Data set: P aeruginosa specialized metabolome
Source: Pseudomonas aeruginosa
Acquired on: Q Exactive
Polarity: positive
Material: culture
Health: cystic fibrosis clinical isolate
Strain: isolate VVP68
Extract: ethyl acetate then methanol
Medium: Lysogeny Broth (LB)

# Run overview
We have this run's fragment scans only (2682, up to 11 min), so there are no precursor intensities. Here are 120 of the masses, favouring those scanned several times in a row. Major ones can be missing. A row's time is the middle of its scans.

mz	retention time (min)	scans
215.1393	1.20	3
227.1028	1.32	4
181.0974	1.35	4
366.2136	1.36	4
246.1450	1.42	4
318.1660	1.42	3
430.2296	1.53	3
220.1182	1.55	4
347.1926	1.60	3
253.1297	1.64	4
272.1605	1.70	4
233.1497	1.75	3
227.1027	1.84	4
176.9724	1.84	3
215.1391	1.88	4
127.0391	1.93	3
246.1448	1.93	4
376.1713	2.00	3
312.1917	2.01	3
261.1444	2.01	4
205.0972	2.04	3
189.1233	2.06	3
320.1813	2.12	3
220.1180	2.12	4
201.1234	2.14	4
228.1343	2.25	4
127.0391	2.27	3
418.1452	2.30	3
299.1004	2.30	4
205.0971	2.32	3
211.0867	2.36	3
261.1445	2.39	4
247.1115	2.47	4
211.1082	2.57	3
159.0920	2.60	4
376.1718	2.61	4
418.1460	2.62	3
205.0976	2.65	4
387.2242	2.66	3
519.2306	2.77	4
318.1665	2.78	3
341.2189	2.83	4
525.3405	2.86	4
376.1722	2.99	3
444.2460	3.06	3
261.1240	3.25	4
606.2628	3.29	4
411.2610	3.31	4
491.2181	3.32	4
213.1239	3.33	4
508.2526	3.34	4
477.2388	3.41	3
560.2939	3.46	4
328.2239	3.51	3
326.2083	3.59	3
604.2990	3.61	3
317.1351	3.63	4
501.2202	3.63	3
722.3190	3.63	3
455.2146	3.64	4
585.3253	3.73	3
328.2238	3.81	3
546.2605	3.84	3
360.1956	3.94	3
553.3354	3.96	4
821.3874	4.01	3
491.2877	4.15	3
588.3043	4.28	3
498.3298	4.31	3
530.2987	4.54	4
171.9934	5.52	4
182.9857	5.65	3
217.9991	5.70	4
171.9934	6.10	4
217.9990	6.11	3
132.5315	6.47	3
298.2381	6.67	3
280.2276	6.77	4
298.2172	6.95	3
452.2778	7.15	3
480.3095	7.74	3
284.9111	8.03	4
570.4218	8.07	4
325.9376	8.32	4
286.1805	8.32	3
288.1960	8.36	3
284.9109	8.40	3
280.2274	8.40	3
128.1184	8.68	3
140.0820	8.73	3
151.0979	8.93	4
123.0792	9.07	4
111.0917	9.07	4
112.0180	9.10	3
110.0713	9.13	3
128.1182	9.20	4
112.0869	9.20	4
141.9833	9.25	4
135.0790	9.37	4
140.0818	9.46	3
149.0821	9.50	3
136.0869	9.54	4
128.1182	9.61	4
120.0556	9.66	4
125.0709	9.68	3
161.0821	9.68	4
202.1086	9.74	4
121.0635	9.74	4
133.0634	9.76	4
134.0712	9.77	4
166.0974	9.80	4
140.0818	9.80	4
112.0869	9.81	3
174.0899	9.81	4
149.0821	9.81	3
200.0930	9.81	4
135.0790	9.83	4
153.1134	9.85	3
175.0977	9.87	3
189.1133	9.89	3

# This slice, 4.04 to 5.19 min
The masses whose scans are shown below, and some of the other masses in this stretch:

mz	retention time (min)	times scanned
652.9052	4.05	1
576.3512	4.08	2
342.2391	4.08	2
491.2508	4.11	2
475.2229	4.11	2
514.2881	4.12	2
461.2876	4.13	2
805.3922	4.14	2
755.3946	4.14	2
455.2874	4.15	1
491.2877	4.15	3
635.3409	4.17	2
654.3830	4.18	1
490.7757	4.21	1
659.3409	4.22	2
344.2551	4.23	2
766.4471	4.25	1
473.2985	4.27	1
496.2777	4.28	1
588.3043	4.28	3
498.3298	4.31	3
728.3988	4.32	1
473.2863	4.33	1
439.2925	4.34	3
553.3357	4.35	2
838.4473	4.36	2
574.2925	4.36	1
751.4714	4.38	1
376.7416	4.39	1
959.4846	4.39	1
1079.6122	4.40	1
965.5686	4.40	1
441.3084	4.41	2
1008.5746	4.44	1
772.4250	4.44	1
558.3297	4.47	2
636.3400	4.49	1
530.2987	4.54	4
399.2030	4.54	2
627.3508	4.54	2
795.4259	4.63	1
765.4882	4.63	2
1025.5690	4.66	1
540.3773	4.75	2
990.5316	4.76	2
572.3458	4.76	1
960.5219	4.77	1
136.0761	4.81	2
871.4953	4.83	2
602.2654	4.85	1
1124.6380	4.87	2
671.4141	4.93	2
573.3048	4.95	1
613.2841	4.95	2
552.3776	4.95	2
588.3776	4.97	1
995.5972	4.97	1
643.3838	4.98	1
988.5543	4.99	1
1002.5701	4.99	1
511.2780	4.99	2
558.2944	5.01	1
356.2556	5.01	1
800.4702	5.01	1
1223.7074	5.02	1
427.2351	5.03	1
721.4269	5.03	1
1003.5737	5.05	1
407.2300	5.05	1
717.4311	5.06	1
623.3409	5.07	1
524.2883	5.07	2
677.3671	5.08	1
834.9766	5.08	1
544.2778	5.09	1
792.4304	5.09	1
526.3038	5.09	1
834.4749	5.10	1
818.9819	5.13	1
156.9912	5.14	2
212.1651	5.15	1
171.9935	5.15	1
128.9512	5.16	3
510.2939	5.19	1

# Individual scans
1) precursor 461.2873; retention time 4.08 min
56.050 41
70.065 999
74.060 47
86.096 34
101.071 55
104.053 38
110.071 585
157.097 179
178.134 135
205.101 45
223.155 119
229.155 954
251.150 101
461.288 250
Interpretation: Best ion formula, uncertain: C23H37N6O4+. This ion alone may not settle the call.
Fragment ions:
56.050 C3H6N+
70.065 C4H8N+
74.060 C3H8NO+
101.071 C4H9N2O+
110.071 C5H8N3+
157.097 C7H13N2O2+
178.134 C10H16N3+
205.101 C16H13+
223.155 C11H19N4O+
229.155 C11H21N2O3+
251.150 C12H19N4O2+
461.288 C23H37N6O4+ (precursor)

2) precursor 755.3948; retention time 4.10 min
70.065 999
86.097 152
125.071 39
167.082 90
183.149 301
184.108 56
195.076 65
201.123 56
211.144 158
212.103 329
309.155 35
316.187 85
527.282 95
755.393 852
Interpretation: Ion C33H55N8O12+, likely [M+H]+ of C33H54N8O12; structure open.
Fragment ions:
70.065 C4H8N+
86.097 C5H12N+
167.082 C8H11N2O2+
183.149 C10H19N2O+
184.108 C8H14N3O2+
195.076 C9H11N2O3+
201.123 C9H17N2O3+
211.144 C11H19N2O2+
212.103 C9H14N3O3+
755.393 C33H55N8O12+ (precursor)

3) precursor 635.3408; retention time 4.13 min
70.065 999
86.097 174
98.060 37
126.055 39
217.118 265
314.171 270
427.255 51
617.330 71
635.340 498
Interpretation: Ion C30H47N6O9+, likely [M+H]+ of C30H46N6O9; structure open.
Chance of each structure for C30H46N6O9 [M+H]+:
0.12 CC(C)CC(NC(=O)C1CCCN1C(=O)C1CCC(=O)N1)C(=O)N1CCCC1C(=O)N1CCCC1C(=O)NC(C(=O)O)C(C)O (in silico)
0.88 other
Fragment ions:
70.065 C4H8N+
86.097 C5H12N+
217.118 C9H17N2O4+
314.171 C14H24N3O5+
427.255 C20H35N4O6+
617.330 C30H45N6O8+ loss of H2O
635.340 C30H47N6O9+ (precursor)

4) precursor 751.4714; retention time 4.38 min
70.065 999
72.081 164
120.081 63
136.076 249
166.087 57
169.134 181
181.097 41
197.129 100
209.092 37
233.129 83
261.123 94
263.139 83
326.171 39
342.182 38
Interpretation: Best ion formula, uncertain: C36H63N8O9+. This scan alone may not settle the call.
Fragment ions:
70.065 C4H8N+
72.081 C4H10N+
120.081 C8H10N+
136.076 C8H10NO+
166.087 C9H12NO2+
169.134 C9H17N2O+
181.097 C9H13N2O2+
197.129 C10H17N2O2+
233.129 C13H17N2O2+
261.123 C14H17N2O3+
263.139 C14H19N2O3+

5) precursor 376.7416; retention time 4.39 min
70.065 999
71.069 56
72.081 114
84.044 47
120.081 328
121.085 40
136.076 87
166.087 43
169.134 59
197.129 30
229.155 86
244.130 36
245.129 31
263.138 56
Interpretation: Fragments with one fitting formula: 169.134 C9H17N2O+, 136.076 C8H10NO+, 120.081 C8H10N+, 72.081 C4H10N+, 70.065 C4H8N+. Possible markers: 120.081 (phenylalanine immonium), 70.065 (proline immonium). No confident formula. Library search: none.

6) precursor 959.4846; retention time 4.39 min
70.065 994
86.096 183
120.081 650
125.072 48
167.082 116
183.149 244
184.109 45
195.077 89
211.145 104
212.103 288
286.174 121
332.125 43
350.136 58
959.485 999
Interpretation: Best ion formula, uncertain: C44H67N10O14+.
Fragment ions:
70.065 C4H8N+
86.096 C5H12N+
120.081 C8H10N+
125.072 C6H9N2O+
167.082 C8H11N2O2+
183.149 C10H19N2O+
195.077 C9H11N2O3+
211.145 C11H19N2O2+
212.103 C9H14N3O3+
286.174 C9H20N9O2+
959.485 C44H67N10O14+ (precursor)

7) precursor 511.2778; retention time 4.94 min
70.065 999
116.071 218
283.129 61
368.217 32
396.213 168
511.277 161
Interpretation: Fragments with one fitting formula: 116.071 C5H10NO2+, 70.065 C4H8N+. Possible markers: 70.065 (proline immonium). Formula candidates: C24H39N4O8+ 0.13. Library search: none.

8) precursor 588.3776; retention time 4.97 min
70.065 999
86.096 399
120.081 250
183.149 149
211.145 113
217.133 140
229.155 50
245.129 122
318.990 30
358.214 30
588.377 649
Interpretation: [M+H]+ of C31H49N5O6; a weak lead is CCC(C)C(NC(=O)C1CCCN1C(=O)C(N)Cc1ccccc1)C(=O)NC(CC(C)C)C(=O)NC(C(=O)O)C(C)C or something close to it.
Fragment ions:
70.065 C4H8N+
86.096 C5H12N+
120.081 C8H10N+
183.149 C10H19N2O+
211.145 C11H19N2O2+
217.133 C13H17N2O+
229.155 C11H21N2O3+
245.129 C14H17N2O2+
588.377 C31H50N5O6+ (precursor)

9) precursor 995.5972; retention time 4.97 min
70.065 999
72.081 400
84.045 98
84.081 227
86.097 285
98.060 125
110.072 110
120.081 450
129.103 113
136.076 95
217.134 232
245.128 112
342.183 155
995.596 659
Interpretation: Ion C50H79N10O11+, likely [M+H]+ of C50H78N10O11; structure open.
Fragment ions:
70.065 C4H8N+
72.081 C4H10N+
84.045 C4H6NO+
84.081 C5H10N+
86.097 C5H12N+
98.060 C5H8NO+
110.072 C5H8N3+
120.081 C8H10N+
129.103 C6H13N2O+
136.076 C8H10NO+
217.134 C13H17N2O+
245.128 C14H17N2O2+
995.596 C50H79N10O11+ (precursor)

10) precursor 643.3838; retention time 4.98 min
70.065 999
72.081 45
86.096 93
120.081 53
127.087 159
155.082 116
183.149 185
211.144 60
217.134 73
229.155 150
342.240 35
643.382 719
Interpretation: [M+H]+ of C33H50N6O7; a weak lead is CCC(C)C(NC(=O)C1CCCN1C(=O)C(Cc1ccccc1)NC(=O)C1CCCN1C(=O)CN)C(=O)NC(CC(C)C)C(=O)O or something close to it.
Chance of each structure for C33H50N6O7 [M+H]+:
0.19 CCC(C)C(NC(=O)C1CCCN1C(=O)C(Cc1ccccc1)NC(=O)C1CCCN1C(=O)CN)C(=O)NC(CC(C)C)C(=O)O
0.12 CCC(C)C(NC(=O)C(NC(=O)C1CCCN1C(=O)C(Cc1ccccc1)NC(=O)C1CCCN1C(=O)CN)C(C)CC)C(=O)O
0.69 other
Fragment ions:
70.065 C4H8N+
72.081 C4H10N+
86.096 C5H12N+
120.081 C8H10N+
127.087 C6H11N2O+
155.082 C7H11N2O2+
183.149 C10H19N2O+
211.144 C11H19N2O2+
217.134 C13H17N2O+
229.155 C11H21N2O3+
643.382 C33H51N6O7+ (precursor)

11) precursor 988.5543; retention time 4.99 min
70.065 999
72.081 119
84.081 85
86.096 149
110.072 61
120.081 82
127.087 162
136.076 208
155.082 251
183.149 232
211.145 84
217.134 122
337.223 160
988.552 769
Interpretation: Best ion formula, uncertain: C51H74N9O11+.
Fragment ions:
70.065 C4H8N+
72.081 C4H10N+
84.081 C5H10N+
86.096 C5H12N+
110.072 C5H8N3+
120.081 C8H10N+
127.087 C6H11N2O+
136.076 C8H10NO+
155.082 C7H11N2O2+
183.149 C10H19N2O+
211.145 C11H19N2O2+
217.134 C13H17N2O+
988.552 C51H74N9O11+ (precursor)

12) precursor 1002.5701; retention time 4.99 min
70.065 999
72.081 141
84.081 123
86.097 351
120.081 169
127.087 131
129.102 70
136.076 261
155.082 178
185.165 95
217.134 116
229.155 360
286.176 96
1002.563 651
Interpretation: Ion C52H76N9O11+, likely [M+H]+ of C52H75N9O11; structure open.
Fragment ions:
70.065 C4H8N+
72.081 C4H10N+
84.081 C5H10N+
86.097 C5H12N+
120.081 C8H10N+
127.087 C6H11N2O+
129.102 C6H13N2O+
136.076 C8H10NO+
155.082 C7H11N2O2+
185.165 C10H21N2O+
217.134 C13H17N2O+
229.155 C11H21N2O3+
286.176 C13H24N3O4+
1002.563 C52H76N9O11+ (precursor)

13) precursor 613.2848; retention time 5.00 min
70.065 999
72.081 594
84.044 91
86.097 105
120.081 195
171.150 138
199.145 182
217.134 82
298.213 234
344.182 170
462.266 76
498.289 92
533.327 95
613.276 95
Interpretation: [M+NH4]+ of C26H45NO10S2; a weak lead is 3-Sulfocholyltaurine, CC(CCC(=O)NCCS(=O)(=O)O)C1CCC2C3C(O)CC4CC(OS(=O)(=O)O)CCC4(C)C3CC(O)C12C or something close to it. This scan alone may not settle the call.
Chance of each structure for C26H45NO10S2 [M+NH4]+:
0.21 3-Sulfocholyltaurine, CC(CCC(=O)NCCS(=O)(=O)O)C1CCC2C3C(O)CC4CC(OS(=O)(=O)O)CCC4(C)C3CC(O)C12C
0.13 CC(CCC(=O)NCCS(=O)(=O)O)C1CCC2C3C(OS(=O)(=O)O)CC4CC(O)CCC4(C)C3CC(O)C12C
0.66 other
Fragment ions:
70.065 C4H8N+
72.081 C4H10N+
84.044 C4H6NO+
86.097 C5H12N+
120.081 C8H10N+
171.150 C9H19N2O+
199.145 C10H19N2O2+
217.134 C13H17N2O+
344.182 C17H28O7+•
533.327 C26H49N2O7S+ loss of SO3
613.276 C26H49N2O10S2+ (precursor)

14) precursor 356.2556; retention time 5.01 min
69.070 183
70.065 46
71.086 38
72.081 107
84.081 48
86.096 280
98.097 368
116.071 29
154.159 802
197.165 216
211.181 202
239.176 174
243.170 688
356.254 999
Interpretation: Ion C18H34N3O4+, likely [M+H]+ of C18H33N3O4; structure open.
Fragment ions:
69.070 C5H9+
70.065 C4H8N+
71.086 C5H11+
72.081 C4H10N+
84.081 C5H10N+
86.096 C5H12N+
98.097 C6H12N+
154.159 C10H20N+
197.165 C11H21N2O+
211.181 C12H23N2O+
239.176 C13H23N2O2+
243.170 C12H23N2O3+
356.254 C18H34N3O4+ (precursor)

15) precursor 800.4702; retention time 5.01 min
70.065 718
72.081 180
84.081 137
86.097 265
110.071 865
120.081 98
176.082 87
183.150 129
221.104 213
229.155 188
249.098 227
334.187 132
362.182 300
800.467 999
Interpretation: Fragments with one fitting formula: 120.081 C8H10N+, 110.071 C5H8N3+, 86.097 C5H12N+, 84.081 C5H10N+, 72.081 C4H10N+, 70.065 C4H8N+. Possible markers: 110.071 (histidine immonium), 86.097 (leucine or isoleucine immonium), 84.081 (lysine or pipecolate immonium). No confident formula. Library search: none.

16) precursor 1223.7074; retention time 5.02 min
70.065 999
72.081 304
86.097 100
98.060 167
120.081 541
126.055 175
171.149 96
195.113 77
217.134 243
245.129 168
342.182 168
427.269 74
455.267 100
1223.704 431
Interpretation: Best ion formula, uncertain: C60H95N12O15+.
Fragment ions:
70.065 C4H8N+
72.081 C4H10N+
86.097 C5H12N+
98.060 C5H8NO+
120.081 C8H10N+
126.055 C6H8NO2+
171.149 C9H19N2O+
195.113 C10H15N2O2+
217.134 C13H17N2O+
245.129 C14H17N2O2+
342.182 C19H24N3O3+
1223.704 C60H95N12O15+ (precursor)

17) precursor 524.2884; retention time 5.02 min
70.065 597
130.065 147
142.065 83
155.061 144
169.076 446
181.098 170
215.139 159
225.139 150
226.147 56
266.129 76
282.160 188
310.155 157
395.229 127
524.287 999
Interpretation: Fragments with one fitting formula: 142.065 C10H8N+, 130.065 C9H8N+, 70.065 C4H8N+. Possible markers: 130.065 (indole methylene), 70.065 (proline immonium). No confident formula. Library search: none.

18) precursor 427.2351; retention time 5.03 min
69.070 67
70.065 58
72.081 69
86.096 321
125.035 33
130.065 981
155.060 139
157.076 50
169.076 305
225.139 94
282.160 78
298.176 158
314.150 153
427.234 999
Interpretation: Best ion formula, uncertain: C23H31N4O4+.
Fragment ions:
69.070 C5H9+
70.065 C4H8N+
72.081 C4H10N+
86.096 C5H12N+
130.065 C9H8N+
155.060 C10H7N2+
157.076 C10H9N2+
169.076 C11H9N2+
225.139 C15H17N2+
282.160 C17H20N3O+
298.176 C14H24N3O4+
314.150 C17H20N3O3+
427.234 C23H31N4O4+ (precursor)

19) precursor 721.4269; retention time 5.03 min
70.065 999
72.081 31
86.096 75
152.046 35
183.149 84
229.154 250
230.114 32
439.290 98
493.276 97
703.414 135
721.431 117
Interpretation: Ion C34H57N8O9+, likely [M+H]+ of C34H56N8O9; structure open.
Fragment ions:
70.065 C4H8N+
86.096 C5H12N+
183.149 C10H19N2O+
229.154 C11H21N2O3+
493.276 C23H37N6O6+
703.414 C34H55N8O8+ loss of H2O
721.431 C34H57N8O9+ (precursor)

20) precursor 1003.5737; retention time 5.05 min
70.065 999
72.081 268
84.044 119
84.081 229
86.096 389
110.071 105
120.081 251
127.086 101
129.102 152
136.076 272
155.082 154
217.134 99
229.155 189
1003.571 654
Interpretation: Best ion formula, uncertain: C52H76N9O11+. What was isolated is the M+1 isotope of that ion.

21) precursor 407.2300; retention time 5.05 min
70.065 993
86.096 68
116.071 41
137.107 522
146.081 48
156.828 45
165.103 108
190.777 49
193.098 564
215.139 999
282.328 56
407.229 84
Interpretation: Ion C20H31N4O5+, likely [M+H]+ of C20H30N4O5; structure open.
Fragment ions:
70.065 C4H8N+
86.096 C5H12N+
116.071 C5H10NO2+
137.107 C8H13N2+
146.081 C6H12NO3+
165.103 C9H13N2O+
193.098 C10H13N2O2+
215.139 C10H19N2O3+
407.229 C20H31N4O5+ (precursor)

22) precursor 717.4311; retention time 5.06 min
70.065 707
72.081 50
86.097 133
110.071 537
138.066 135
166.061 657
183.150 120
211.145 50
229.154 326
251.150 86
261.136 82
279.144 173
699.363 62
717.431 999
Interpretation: Ion C35H57N8O8+, likely [M+H]+ of C35H56N8O8; structure open.
Fragment ions:
70.065 C4H8N+
72.081 C4H10N+
86.097 C5H12N+
110.071 C5H8N3+
138.066 C6H8N3O+
166.061 C7H8N3O2+
183.150 C10H19N2O+
211.145 C11H19N2O2+
229.154 C11H21N2O3+
251.150 C12H19N4O2+
717.431 C35H57N8O8+ (precursor)

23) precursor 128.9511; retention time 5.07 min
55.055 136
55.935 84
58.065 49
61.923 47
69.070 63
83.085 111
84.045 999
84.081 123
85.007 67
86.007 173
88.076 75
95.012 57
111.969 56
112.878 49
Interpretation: No confident formula. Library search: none.

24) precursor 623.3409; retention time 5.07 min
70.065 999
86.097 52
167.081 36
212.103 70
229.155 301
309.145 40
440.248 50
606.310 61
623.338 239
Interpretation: Ion C29H47N6O9+, likely [M+H]+ of C29H46N6O9; structure open.
Fragment ions:
70.065 C4H8N+
86.097 C5H12N+
212.103 C9H14N3O3+
229.155 C11H21N2O3+
623.338 C29H47N6O9+ (precursor)

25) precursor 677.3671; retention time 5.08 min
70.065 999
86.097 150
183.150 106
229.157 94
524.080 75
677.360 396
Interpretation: Ion C36H49N6O7+, likely [M+H]+ of C36H48N6O7; structure open. This scan alone may not settle the call.
Fragment ions:
70.065 C4H8N+
86.097 C5H12N+
183.150 C10H19N2O+
677.360 C36H49N6O7+ (precursor)

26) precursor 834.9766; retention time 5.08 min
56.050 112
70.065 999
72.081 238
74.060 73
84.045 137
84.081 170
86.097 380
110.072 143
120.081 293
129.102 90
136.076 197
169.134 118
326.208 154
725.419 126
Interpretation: Fragments with one fitting formula: 169.134 C9H17N2O+, 136.076 C8H10NO+, 129.102 C6H13N2O+, 120.081 C8H10N+, 86.097 C5H12N+, 84.081 C5H10N+, 84.045 C4H6NO+, 74.060 C3H8NO+, 72.081 C4H10N+, 70.065 C4H8N+, 56.050 C3H6N+. Possible markers: 136.076 (tyrosine immonium), 120.081 (phenylalanine immonium), 86.097 (leucine or isoleucine immonium). No confident formula. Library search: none.

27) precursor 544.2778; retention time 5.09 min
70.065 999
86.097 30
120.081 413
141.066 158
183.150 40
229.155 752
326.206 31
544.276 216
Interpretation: Ion C27H38N5O7+, likely [M+H]+ of C27H37N5O7; structure open.
Fragment ions:
70.065 C4H8N+
120.081 C8H10N+
141.066 C6H9N2O2+
183.150 C10H19N2O+
229.155 C11H21N2O3+
544.276 C27H38N5O7+ (precursor)

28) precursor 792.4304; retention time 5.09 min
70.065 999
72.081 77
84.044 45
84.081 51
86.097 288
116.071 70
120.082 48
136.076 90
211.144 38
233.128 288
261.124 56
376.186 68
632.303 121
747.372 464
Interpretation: Mass differences fit C2H7N to 747.372. Fragments with one fitting formula: 136.076 C8H10NO+, 116.071 C5H10NO2+, 86.097 C5H12N+, 84.081 C5H10N+, 72.081 C4H10N+, 70.065 C4H8N+. Possible markers: 86.097 (leucine or isoleucine immonium), 70.065 (proline immonium). No confident formula. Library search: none.

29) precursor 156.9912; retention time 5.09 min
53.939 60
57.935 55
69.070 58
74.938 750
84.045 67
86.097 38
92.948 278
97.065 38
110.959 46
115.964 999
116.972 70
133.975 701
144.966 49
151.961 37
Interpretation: Likely inorganic or metal-containing ion.

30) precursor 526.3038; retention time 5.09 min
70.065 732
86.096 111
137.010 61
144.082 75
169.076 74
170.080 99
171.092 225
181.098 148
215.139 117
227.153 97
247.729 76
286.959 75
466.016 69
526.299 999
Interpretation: Fragments with one fitting formula: 171.092 C11H11N2+, 144.082 C10H10N+, 86.096 C5H12N+, 70.065 C4H8N+. Possible markers: 86.096 (leucine or isoleucine immonium), 70.065 (proline immonium). No confident formula. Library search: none.

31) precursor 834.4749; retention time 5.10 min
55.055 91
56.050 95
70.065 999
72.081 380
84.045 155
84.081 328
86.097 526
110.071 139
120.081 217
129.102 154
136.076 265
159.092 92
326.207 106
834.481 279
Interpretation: Fragments with one fitting formula: 159.092 C10H11N2+, 136.076 C8H10NO+, 129.102 C6H13N2O+, 120.081 C8H10N+, 86.097 C5H12N+, 84.081 C5H10N+, 84.045 C4H6NO+, 72.081 C4H10N+, 70.065 C4H8N+, 56.050 C3H6N+, 55.055 C4H7+. Possible markers: 136.076 (tyrosine immonium), 120.081 (phenylalanine immonium), 86.097 (leucine or isoleucine immonium). No confident formula. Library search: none.

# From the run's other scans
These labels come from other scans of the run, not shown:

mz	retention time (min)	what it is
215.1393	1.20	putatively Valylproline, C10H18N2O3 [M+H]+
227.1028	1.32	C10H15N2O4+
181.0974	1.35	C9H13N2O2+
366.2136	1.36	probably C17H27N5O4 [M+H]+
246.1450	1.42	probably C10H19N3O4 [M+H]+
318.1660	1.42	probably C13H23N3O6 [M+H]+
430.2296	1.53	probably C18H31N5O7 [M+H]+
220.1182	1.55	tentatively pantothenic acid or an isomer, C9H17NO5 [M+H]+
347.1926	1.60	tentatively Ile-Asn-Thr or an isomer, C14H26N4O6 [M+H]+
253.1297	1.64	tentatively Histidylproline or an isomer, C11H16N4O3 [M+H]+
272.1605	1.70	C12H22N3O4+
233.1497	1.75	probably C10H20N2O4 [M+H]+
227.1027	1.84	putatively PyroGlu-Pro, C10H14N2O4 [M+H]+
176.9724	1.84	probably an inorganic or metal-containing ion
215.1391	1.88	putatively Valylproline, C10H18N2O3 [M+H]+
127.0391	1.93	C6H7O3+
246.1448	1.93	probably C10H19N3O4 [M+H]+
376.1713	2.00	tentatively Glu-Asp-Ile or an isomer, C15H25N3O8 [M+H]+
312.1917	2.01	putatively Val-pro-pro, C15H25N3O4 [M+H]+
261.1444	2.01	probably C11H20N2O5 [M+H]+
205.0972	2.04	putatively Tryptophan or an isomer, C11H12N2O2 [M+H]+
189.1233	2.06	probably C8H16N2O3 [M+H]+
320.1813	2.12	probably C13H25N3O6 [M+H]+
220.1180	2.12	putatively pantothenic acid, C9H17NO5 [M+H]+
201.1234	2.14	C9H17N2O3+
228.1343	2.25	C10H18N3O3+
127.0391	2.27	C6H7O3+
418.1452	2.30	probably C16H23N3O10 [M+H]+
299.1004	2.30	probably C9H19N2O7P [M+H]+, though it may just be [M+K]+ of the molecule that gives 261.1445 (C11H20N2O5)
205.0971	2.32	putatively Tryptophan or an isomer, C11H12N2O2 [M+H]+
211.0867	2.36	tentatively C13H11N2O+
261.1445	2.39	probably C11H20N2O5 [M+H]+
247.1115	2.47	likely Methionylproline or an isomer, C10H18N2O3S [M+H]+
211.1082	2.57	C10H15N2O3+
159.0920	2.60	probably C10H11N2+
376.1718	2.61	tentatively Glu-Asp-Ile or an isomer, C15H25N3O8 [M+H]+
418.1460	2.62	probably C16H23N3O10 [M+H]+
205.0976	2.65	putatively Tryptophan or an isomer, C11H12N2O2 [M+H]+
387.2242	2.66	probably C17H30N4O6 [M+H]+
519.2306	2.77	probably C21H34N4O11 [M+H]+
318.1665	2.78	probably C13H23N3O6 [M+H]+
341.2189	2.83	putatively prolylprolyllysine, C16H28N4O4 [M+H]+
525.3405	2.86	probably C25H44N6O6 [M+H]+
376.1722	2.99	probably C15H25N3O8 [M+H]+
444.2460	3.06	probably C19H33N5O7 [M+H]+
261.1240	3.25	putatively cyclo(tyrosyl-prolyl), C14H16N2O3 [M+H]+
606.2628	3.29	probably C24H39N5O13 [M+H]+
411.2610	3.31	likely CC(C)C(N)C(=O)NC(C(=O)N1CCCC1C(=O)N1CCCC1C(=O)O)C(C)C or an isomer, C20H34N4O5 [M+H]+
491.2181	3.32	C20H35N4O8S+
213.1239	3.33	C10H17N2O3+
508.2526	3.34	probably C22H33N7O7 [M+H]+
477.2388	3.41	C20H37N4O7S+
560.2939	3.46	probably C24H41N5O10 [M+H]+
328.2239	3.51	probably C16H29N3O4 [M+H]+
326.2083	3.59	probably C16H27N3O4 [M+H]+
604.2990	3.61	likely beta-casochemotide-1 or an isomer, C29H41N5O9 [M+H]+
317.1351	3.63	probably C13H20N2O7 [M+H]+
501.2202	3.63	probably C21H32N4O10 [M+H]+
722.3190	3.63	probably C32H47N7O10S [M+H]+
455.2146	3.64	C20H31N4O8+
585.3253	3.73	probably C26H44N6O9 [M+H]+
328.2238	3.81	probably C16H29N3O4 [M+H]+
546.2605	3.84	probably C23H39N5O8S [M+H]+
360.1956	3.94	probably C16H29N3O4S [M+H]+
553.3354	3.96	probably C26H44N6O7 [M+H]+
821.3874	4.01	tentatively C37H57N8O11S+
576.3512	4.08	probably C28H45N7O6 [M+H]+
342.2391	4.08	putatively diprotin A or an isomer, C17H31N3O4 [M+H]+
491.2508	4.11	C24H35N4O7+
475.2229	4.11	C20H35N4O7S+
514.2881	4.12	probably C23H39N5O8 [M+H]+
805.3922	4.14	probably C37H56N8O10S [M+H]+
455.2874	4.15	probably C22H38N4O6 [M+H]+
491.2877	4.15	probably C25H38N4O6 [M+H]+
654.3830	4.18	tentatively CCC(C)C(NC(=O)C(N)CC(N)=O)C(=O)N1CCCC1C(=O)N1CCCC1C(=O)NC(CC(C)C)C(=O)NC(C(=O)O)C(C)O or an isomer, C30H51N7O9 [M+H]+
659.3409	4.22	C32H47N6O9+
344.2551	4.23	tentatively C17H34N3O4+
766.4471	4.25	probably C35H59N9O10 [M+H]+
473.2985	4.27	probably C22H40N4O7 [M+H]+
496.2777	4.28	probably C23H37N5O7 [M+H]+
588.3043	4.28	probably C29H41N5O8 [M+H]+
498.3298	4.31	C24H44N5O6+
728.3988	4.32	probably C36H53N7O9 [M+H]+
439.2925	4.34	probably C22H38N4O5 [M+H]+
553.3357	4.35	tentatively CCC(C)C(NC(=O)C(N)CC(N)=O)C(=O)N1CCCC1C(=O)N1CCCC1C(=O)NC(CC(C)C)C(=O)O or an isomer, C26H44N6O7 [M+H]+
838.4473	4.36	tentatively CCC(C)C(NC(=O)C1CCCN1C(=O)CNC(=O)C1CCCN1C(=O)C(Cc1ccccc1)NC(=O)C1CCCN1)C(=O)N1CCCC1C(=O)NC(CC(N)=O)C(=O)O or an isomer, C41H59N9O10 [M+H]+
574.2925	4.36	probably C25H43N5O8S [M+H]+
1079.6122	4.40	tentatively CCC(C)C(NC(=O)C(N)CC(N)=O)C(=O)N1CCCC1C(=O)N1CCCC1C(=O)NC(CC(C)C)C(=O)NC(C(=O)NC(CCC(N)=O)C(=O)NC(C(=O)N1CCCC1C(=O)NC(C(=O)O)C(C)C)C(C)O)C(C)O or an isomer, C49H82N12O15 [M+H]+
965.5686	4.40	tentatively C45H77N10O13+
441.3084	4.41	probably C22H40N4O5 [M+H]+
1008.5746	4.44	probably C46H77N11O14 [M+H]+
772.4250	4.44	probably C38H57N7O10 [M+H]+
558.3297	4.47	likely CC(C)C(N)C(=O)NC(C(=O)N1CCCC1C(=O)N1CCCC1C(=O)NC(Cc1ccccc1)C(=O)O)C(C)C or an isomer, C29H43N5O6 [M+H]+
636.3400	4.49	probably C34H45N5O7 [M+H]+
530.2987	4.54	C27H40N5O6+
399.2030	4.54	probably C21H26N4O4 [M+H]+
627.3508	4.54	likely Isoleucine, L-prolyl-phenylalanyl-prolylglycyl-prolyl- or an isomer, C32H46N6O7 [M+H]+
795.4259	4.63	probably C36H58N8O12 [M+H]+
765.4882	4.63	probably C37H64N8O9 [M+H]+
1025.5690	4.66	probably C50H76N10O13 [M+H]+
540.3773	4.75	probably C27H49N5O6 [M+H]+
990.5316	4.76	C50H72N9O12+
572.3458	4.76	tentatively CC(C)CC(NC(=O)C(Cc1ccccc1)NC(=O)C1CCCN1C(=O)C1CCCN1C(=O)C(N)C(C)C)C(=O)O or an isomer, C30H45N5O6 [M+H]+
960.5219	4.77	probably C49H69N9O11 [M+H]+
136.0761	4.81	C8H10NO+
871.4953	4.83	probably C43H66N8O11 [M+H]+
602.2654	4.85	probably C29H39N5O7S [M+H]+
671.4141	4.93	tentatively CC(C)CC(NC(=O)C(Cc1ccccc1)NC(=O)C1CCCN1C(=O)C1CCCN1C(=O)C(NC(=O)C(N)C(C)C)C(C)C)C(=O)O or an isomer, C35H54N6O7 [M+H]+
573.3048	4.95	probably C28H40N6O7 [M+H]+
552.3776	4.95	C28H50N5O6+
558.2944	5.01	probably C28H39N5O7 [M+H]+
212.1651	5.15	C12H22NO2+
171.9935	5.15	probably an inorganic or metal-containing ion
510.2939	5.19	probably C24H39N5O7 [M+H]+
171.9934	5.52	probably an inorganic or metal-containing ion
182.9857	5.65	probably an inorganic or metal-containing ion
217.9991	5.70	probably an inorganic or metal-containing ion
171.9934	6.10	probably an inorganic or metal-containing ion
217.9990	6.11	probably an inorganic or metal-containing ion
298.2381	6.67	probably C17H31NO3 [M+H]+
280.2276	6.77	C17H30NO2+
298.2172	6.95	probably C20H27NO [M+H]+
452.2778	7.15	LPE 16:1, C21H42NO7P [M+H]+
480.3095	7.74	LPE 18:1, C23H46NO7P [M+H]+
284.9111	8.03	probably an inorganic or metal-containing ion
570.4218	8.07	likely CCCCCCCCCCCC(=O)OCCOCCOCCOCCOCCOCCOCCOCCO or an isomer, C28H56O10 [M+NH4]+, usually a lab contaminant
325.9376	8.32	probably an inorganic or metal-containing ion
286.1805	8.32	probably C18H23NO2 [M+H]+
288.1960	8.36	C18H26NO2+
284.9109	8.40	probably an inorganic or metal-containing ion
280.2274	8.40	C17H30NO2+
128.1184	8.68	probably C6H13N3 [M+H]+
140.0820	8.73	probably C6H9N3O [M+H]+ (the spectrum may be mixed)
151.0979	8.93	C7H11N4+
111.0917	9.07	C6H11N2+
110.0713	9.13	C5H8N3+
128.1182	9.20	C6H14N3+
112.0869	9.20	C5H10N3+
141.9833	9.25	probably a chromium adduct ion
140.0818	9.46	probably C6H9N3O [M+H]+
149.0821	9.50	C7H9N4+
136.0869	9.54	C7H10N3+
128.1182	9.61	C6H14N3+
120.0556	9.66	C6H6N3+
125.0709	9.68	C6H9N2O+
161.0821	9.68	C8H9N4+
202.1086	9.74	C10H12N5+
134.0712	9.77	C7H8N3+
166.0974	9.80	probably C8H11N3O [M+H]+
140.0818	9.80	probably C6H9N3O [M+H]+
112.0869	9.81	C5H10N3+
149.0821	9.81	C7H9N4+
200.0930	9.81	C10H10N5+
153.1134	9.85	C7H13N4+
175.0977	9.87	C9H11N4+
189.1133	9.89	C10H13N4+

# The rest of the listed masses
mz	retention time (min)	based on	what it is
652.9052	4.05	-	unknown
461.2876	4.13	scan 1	tentatively C23H37N6O4+
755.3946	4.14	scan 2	probably C33H54N8O12 [M+H]+
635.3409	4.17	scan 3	probably C30H46N6O9 [M+H]+
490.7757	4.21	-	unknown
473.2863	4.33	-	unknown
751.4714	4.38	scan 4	tentatively C36H63N8O9+
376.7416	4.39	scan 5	unknown
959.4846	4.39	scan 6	tentatively C44H67N10O14+
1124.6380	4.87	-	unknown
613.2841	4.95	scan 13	tentatively 3-Sulfocholyltaurine or an isomer, C26H45NO10S2 [M+NH4]+
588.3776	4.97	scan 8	tentatively CCC(C)C(NC(=O)C1CCCN1C(=O)C(N)Cc1ccccc1)C(=O)NC(CC(C)C)C(=O)NC(C(=O)O)C(C)C or an isomer, C31H49N5O6 [M+H]+
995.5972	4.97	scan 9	probably C50H78N10O11 [M+H]+
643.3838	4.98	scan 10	tentatively CCC(C)C(NC(=O)C1CCCN1C(=O)C(Cc1ccccc1)NC(=O)C1CCCN1C(=O)CN)C(=O)NC(CC(C)C)C(=O)O or an isomer, C33H50N6O7 [M+H]+
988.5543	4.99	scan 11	tentatively C51H74N9O11+
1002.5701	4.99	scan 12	probably C52H75N9O11 [M+H]+
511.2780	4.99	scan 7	unknown
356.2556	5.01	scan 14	probably C18H33N3O4 [M+H]+
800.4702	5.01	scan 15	unknown
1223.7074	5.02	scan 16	tentatively C60H95N12O15+
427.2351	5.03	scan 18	tentatively C23H31N4O4+
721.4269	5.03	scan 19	probably C34H56N8O9 [M+H]+
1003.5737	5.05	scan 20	perhaps an isotope peak of C52H76N9O11+
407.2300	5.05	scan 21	probably C20H30N4O5 [M+H]+
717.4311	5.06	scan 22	probably C35H56N8O8 [M+H]+
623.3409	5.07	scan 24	probably C29H46N6O9 [M+H]+
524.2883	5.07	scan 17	unknown
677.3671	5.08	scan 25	probably C36H48N6O7 [M+H]+
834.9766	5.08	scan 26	unknown
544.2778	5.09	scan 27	probably C27H37N5O7 [M+H]+
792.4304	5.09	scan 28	unknown
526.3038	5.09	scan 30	unknown
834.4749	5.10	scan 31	unknown
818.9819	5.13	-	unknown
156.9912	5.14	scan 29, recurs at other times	probably an inorganic or metal-containing ion (perhaps background, or a peak's tail)
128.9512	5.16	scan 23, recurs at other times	unknown (perhaps background, or a peak's tail)
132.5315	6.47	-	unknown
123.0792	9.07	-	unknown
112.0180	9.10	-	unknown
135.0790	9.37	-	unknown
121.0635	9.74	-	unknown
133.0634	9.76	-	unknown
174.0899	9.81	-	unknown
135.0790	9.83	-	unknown